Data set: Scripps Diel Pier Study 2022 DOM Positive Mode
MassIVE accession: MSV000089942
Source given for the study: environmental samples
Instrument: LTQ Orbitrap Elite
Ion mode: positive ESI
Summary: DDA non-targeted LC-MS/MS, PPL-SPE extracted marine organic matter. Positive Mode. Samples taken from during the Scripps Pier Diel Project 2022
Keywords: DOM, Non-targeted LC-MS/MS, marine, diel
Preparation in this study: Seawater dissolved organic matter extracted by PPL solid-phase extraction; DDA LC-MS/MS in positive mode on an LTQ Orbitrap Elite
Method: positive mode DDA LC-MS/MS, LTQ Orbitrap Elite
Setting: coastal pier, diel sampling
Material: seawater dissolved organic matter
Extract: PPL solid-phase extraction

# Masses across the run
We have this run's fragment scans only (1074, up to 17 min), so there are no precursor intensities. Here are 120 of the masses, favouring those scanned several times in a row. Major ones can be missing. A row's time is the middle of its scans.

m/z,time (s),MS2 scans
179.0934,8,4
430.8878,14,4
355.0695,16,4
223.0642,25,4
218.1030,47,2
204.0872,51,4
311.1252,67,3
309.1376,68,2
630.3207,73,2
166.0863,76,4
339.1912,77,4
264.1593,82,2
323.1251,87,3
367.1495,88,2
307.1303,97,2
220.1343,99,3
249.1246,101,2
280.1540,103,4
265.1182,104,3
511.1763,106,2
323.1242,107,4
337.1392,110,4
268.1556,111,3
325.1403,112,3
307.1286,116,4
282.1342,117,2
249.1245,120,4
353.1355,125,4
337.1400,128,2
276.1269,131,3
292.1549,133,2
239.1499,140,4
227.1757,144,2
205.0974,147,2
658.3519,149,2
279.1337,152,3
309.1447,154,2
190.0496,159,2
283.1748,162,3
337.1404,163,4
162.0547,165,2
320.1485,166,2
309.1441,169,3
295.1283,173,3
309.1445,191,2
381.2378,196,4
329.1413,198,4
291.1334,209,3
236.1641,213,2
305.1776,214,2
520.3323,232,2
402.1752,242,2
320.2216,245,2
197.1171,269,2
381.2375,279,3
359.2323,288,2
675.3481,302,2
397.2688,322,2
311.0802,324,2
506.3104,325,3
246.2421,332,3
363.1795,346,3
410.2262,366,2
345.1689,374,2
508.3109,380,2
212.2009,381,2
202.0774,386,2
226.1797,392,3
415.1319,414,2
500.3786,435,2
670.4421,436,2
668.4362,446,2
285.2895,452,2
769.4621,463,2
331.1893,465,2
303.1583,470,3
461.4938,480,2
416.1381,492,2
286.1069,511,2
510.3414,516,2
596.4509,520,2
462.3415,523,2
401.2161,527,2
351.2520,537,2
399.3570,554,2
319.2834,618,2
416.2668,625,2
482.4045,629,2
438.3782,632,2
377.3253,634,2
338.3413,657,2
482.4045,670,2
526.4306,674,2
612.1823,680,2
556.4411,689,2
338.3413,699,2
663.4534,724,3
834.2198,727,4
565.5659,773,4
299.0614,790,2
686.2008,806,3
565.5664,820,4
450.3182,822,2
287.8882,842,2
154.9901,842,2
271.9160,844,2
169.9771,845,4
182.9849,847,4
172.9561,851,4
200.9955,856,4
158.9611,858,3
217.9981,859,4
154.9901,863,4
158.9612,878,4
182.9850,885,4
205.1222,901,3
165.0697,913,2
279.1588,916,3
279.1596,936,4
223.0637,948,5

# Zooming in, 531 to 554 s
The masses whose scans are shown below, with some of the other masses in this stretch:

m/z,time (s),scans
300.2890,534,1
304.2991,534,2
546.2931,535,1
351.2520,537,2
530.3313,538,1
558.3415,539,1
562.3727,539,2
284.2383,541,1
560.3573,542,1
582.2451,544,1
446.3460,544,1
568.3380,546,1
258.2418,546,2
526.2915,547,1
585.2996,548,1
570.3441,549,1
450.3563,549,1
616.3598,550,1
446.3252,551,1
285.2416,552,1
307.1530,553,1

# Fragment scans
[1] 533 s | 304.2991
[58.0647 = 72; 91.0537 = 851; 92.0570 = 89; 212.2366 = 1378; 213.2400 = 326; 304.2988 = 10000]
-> [M]+ of C21H38N: Benzododecinium, CCCCCCCCCCCC[N+](C)(C)Cc1ccccc1, or an isomer much like it. (p = 0.97). Class: Benzene and substituted derivatives.
Fragment ions: m/z 58.0647 C3H8N+ | m/z 91.0537 C7H7+ | m/z 212.2366 C14H30N+ loss of C7H8 | m/z 304.2988 C21H38N+ (precursor)

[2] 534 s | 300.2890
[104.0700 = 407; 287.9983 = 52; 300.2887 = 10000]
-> Likely formula C18H37NO2 ([M+H]+, ion C18H38NO2+). (p = 0.76). Class: Carboxylic acids and derivatives. This scan alone may not settle the call.
Fragment ions: m/z 104.0700 C4H10NO2+ | m/z 300.2887 C18H38NO2+ (precursor)

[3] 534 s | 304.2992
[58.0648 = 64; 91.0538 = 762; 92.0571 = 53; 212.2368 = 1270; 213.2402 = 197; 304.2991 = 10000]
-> [M]+ of C21H38N: Benzododecinium, CCCCCCCCCCCC[N+](C)(C)Cc1ccccc1, or an isomer much like it. (p = 0.93). Class: Benzene and substituted derivatives.
Fragment ions: m/z 58.0648 C3H8N+ | m/z 91.0538 C7H7+ | m/z 212.2368 C14H30N+ loss of C7H8 | m/z 304.2991 C21H38N+ (precursor)

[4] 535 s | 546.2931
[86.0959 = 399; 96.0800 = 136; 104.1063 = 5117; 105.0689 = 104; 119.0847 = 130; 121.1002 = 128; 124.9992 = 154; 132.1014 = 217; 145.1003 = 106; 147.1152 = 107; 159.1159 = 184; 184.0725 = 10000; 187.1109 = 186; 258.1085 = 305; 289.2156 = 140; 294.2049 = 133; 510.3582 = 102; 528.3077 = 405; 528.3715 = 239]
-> Low-mass fragments fit 104.1063 C5H14NO+. Commonly read as 104.1063 (choline), though other structures fit. Tentative formulas, best first: C23H48NO11S+, score 0.42.

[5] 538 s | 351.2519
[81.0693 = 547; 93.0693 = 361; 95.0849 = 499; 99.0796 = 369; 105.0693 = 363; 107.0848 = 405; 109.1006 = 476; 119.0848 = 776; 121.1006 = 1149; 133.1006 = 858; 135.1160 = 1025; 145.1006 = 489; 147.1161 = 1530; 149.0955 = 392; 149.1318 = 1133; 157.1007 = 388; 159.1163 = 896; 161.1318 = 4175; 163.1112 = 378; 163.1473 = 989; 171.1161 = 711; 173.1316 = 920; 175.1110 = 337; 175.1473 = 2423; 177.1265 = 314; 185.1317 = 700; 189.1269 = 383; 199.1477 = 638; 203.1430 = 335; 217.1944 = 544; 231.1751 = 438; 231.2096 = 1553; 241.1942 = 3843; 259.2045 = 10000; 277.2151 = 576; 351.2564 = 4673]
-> Likely the lipid MG 18:4 (C21H34O4, [M+H]+). (p = 0.73).
Fragment ions: m/z 81.0693 C6H9+ | m/z 95.0849 C7H11+ | m/z 107.0848 C8H11+ | m/z 109.1006 C8H13+ | m/z 119.0848 C9H11+ | m/z 121.1006 C9H13+ | m/z 133.1006 C10H13+ | m/z 135.1160 C10H15+ | m/z 145.1006 C11H13+ | m/z 147.1161 C11H15+ | m/z 149.1318 C11H17+ | m/z 159.1163 C12H15+ | m/z 161.1318 C12H17+ | m/z 163.1473 C12H19+ | m/z 171.1161 C13H15+ | m/z 173.1316 C13H17+ | m/z 175.1473 C13H19+ | m/z 185.1317 C14H17+ | m/z 217.1944 C16H25+ | m/z 231.2096 C17H27+ | m/z 241.1942 C18H25+ | m/z 259.2045 C18H27O+ loss of C3H8O3 | m/z 277.2151 C18H29O2+ loss of C3H6O2

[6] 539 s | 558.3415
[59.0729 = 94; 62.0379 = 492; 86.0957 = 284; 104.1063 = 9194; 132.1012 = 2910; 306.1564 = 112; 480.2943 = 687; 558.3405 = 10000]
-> Tentative formulas, best first: C32H48NO7+, score 0.80. Top candidate: [M+H]+ of C32H47NO7. Under C32H48NO7+: assigned product ions: 480.2943 C26H42NO7+, 132.1012 C6H14NO2+, 104.1063 C5H14NO+.

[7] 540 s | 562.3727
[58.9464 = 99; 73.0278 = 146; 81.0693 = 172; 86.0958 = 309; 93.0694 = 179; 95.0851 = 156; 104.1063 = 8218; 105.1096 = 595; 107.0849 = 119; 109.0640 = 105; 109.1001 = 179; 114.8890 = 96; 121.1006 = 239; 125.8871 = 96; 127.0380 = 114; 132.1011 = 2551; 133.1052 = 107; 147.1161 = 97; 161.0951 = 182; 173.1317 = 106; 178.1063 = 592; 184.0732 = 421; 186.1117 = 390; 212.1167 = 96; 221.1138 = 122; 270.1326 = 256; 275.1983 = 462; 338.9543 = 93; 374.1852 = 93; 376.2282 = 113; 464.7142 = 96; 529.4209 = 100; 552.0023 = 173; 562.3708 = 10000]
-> [M+H]+ of C32H51NO7; a weak lead is LDGCC 22:6, CCC=CCC=CCC=CCC=CCC=CCC=CCCC(=O)OCC(O)COC(OCC[N+](C)(C)C)C(=O)[O-] or something close to it. (p = 0.64).
Fragment ions: m/z 104.1063 C5H14NO+ | m/z 132.1011 C6H14NO2+ | m/z 178.1063 C7H16NO4+ | m/z 186.1117 C9H16NO3+ | m/z 275.1983 C18H27O2+ | m/z 562.3708 C32H52NO7+ (precursor)

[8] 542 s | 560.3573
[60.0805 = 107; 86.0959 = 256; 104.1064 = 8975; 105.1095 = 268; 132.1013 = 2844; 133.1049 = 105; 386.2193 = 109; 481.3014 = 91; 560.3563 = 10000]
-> Tentative formulas, best first: C32H50NO7+, score 0.69. Under C32H50NO7+: peaks explained: 132.1013 C6H14NO2+, 104.1064 C5H14NO+.

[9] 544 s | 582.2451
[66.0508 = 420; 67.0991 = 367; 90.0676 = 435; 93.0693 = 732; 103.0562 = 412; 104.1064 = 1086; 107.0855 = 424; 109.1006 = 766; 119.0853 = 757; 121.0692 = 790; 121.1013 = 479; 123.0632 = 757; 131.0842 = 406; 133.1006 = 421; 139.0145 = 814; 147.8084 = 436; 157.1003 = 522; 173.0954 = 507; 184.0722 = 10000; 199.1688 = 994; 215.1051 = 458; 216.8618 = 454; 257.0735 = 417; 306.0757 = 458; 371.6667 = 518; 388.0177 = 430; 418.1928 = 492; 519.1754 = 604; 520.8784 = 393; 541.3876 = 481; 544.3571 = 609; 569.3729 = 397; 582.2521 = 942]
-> Low-mass fragments fit 157.1003 C12H13+, 119.0853 C9H11+, 109.1006 C8H13+, 104.1064 C5H14NO+, 93.0693 C7H9+.

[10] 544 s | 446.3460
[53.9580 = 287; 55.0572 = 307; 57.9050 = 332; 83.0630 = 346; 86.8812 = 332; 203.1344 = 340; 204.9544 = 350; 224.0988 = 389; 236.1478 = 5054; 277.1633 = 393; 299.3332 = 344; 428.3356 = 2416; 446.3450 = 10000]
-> Ion formula probably C24H48NO6+. (p = 0.79).
Fragment ions: m/z 236.1478 C10H22NO5+ | m/z 277.1633 C13H25O6+ | m/z 428.3356 C24H46NO5+ loss of H2O | m/z 446.3450 C24H48NO6+ (precursor)

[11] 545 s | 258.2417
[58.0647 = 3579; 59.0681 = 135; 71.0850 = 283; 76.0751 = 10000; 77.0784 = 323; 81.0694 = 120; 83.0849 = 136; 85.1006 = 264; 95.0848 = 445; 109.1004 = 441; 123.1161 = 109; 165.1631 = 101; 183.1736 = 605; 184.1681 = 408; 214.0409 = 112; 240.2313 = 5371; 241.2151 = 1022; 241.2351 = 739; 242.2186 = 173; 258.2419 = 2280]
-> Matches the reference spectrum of Lauric isopropanolamide. Formula C15H31NO2, ion [M+H]+, structure C(C)CCCCCCCCCC(=O)NCC(C)O. Chain isomers are possible. Compound class: Lipids and lipid-like molecules / Fatty Acyls.
Fragment ions: m/z 58.0647 C3H8N+ | m/z 71.0850 C5H11+ | m/z 76.0751 C3H10NO+ | m/z 81.0694 C6H9+ | m/z 83.0849 C6H11+ | m/z 85.1006 C6H13+ | m/z 95.0848 C7H11+ | m/z 109.1004 C8H13+ | m/z 123.1161 C9H15+ | m/z 183.1736 C12H23O+ loss of C3H9NO | m/z 240.2313 C15H30NO+ loss of H2O | m/z 241.2151 C15H29O2+ loss of NH3 | m/z 258.2419 C15H32NO2+ (precursor)

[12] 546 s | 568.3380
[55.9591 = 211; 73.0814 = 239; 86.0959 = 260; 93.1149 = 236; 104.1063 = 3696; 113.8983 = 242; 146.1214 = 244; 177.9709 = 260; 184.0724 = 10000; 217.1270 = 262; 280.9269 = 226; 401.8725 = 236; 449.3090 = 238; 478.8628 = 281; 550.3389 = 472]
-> lysophosphatidylcholine; LPC 22:6; C30H50NO7P; [M+H]+.
Fragment ions: m/z 104.1063 C5H14NO+ | m/z 184.0724 C5H15NO4P+

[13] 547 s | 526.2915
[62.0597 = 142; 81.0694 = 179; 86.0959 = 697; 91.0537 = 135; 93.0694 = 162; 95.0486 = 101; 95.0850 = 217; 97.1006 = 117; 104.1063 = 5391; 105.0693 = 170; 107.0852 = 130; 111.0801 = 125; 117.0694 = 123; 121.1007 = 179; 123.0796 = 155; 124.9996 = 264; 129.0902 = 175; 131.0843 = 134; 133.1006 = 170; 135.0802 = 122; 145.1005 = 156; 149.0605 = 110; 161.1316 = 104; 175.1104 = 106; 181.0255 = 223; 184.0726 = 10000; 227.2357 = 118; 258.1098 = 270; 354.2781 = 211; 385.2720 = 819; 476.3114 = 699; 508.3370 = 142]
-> The ion is C27H45NO7P+. (p = 0.93). Class: Glycerophospholipids.
Fragment ions: m/z 86.0959 C5H12N+ | m/z 104.1063 C5H14NO+ | m/z 184.0726 C5H15NO4P+ | m/z 385.2720 C25H37O3+

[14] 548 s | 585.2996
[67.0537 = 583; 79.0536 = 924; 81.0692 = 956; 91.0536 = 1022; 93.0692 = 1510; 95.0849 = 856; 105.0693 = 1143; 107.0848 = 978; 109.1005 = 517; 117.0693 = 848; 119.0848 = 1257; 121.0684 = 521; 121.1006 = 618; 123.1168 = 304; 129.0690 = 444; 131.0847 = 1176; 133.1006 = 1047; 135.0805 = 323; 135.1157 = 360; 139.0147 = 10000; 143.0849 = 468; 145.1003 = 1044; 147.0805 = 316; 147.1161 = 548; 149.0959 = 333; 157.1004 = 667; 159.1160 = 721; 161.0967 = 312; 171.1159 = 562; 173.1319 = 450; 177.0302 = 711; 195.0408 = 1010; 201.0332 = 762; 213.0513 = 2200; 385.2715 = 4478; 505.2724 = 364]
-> Low-mass fragments fit 171.1159 C13H15+, 159.1160 C12H15+, 157.1004 C12H13+, 147.1161 C11H15+, 145.1003 C11H13+, 133.1006 C10H13+, 131.0847 C10H11+, 121.1006 C9H13+, 119.0848 C9H11+, 117.0693 C9H9+, 109.1005 C8H13+, 107.0848 C8H11+, 105.0693 C8H9+, 95.0849 C7H11+, 93.0692 C7H9+, 91.0536 C7H7+, 81.0692 C6H9+, 79.0536 C6H7+, 67.0537 C5H7+. Tentative formulas, best first: C26H50O12P+, score 0.24; C31H46NaO9+, score 0.10.

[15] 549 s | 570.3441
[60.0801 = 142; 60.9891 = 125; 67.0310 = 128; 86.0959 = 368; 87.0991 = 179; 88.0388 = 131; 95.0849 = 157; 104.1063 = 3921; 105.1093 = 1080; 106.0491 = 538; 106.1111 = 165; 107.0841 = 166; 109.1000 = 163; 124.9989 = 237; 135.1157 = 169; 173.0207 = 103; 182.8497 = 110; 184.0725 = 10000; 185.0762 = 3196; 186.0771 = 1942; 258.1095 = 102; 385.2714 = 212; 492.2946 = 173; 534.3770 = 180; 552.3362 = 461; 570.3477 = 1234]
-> Tentatively the lipid LPC 22:6 (C30H50NO7P, [M+H]+). The selected precursor is its M+2 isotope peak. (p = 0.57)

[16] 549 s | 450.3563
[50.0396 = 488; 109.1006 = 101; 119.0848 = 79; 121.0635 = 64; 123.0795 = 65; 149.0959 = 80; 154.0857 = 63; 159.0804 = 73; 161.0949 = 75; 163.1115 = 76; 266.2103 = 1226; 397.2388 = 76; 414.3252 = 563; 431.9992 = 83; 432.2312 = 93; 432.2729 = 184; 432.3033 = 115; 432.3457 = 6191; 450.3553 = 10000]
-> The ion is C27H48NO4+. (p = 1.00).
Fragment ions: m/z 266.2103 C16H28NO2+ | m/z 432.3457 C27H46NO3+ loss of H2O | m/z 450.3553 C27H48NO4+ (precursor)

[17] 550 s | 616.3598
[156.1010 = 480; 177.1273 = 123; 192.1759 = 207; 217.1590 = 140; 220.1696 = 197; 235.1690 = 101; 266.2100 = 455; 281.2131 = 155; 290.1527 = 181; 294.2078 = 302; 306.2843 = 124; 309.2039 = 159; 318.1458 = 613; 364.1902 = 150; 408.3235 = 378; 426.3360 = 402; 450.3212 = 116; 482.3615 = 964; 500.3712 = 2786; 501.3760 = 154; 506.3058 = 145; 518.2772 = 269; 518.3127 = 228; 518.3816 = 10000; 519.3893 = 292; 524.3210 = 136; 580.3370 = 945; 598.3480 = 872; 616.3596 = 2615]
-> Mass differences fit H3PO4 to 518.3816. Tentative formulas, best first: C33H55KNO7+, score 0.32.

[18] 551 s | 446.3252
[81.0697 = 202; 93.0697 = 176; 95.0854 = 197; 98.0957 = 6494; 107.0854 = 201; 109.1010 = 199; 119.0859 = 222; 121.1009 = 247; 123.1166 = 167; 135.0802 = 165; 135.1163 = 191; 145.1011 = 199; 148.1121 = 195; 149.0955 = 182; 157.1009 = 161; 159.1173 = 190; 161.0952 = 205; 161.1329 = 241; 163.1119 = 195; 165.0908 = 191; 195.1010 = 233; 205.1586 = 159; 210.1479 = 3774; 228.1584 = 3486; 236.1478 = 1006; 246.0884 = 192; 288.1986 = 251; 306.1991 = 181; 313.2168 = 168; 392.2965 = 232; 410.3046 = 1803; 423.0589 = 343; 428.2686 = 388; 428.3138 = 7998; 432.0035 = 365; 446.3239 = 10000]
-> The ion is C27H44NO4+. (p = 1.00).
Fragment ions: m/z 98.0957 C6H12N+ | m/z 210.1479 C12H20NO2+ | m/z 228.1584 C12H22NO3+ | m/z 410.3046 C27H40NO2+ loss of 2 H2O | m/z 428.3138 C27H42NO3+ loss of H2O | m/z 446.3239 C27H44NO4+ (precursor)

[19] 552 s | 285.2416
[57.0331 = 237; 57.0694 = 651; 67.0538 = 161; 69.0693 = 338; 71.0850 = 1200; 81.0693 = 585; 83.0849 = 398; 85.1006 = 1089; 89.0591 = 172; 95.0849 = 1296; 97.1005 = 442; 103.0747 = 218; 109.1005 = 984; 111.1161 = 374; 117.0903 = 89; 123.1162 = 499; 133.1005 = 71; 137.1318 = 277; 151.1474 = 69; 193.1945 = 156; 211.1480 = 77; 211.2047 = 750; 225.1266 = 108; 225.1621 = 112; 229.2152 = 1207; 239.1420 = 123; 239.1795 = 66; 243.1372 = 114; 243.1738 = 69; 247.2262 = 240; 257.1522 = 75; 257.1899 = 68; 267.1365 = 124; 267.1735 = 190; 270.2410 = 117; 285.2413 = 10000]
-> The ion is C17H33O3+. (p = 1.00).
Fragment ions: m/z 57.0331 C3H5O+ | m/z 57.0694 C4H9+ | m/z 67.0538 C5H7+ | m/z 69.0693 C5H9+ | m/z 71.0850 C5H11+ | m/z 81.0693 C6H9+ | m/z 83.0849 C6H11+ | m/z 85.1006 C6H13+ | m/z 95.0849 C7H11+ | m/z 97.1005 C7H13+ | m/z 103.0747 C5H11O2+ | m/z 109.1005 C8H13+ | m/z 111.1161 C8H15+ | m/z 117.0903 C6H13O2+ | m/z 123.1162 C9H15+ | m/z 133.1005 C10H13+ | m/z 137.1318 C10H17+ | m/z 151.1474 C11H19+ | m/z 193.1945 C14H25+ loss of C3H8O3 | m/z 211.2047 C14H27O+ loss of C3H6O2 | m/z 229.2152 C14H29O2+ loss of C3H4O | m/z 247.2262 C14H31O3+ loss of C3H2 | m/z 285.2413 C17H33O3+ (precursor)

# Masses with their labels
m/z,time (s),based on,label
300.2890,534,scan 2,probably C18H37NO2 [M+H]+
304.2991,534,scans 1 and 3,"Benzododecinium or an isomer, C21H38N [M]+, usually a lab contaminant"
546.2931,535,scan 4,unassigned
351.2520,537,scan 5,"likely MG 18:4, C21H34O4 [M+H]+"
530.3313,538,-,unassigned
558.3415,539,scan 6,unassigned
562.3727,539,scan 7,"tentatively LDGCC 22:6 or an isomer, C32H51NO7 [M+H]+"
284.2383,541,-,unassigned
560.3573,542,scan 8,unassigned
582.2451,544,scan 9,unassigned
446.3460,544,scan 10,tentatively C24H48NO6+
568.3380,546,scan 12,"LPC 22:6, C30H50NO7P [M+H]+"
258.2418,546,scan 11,"putatively Lauric isopropanolamide or an isomer, C15H31NO2 [M+H]+"
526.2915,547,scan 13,C27H45NO7P+
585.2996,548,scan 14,unassigned
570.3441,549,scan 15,perhaps an isotope peak of C30H51NO7P+
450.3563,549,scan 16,C27H48NO4+
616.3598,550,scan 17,unassigned
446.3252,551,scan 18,C27H44NO4+
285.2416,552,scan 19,C17H33O3+
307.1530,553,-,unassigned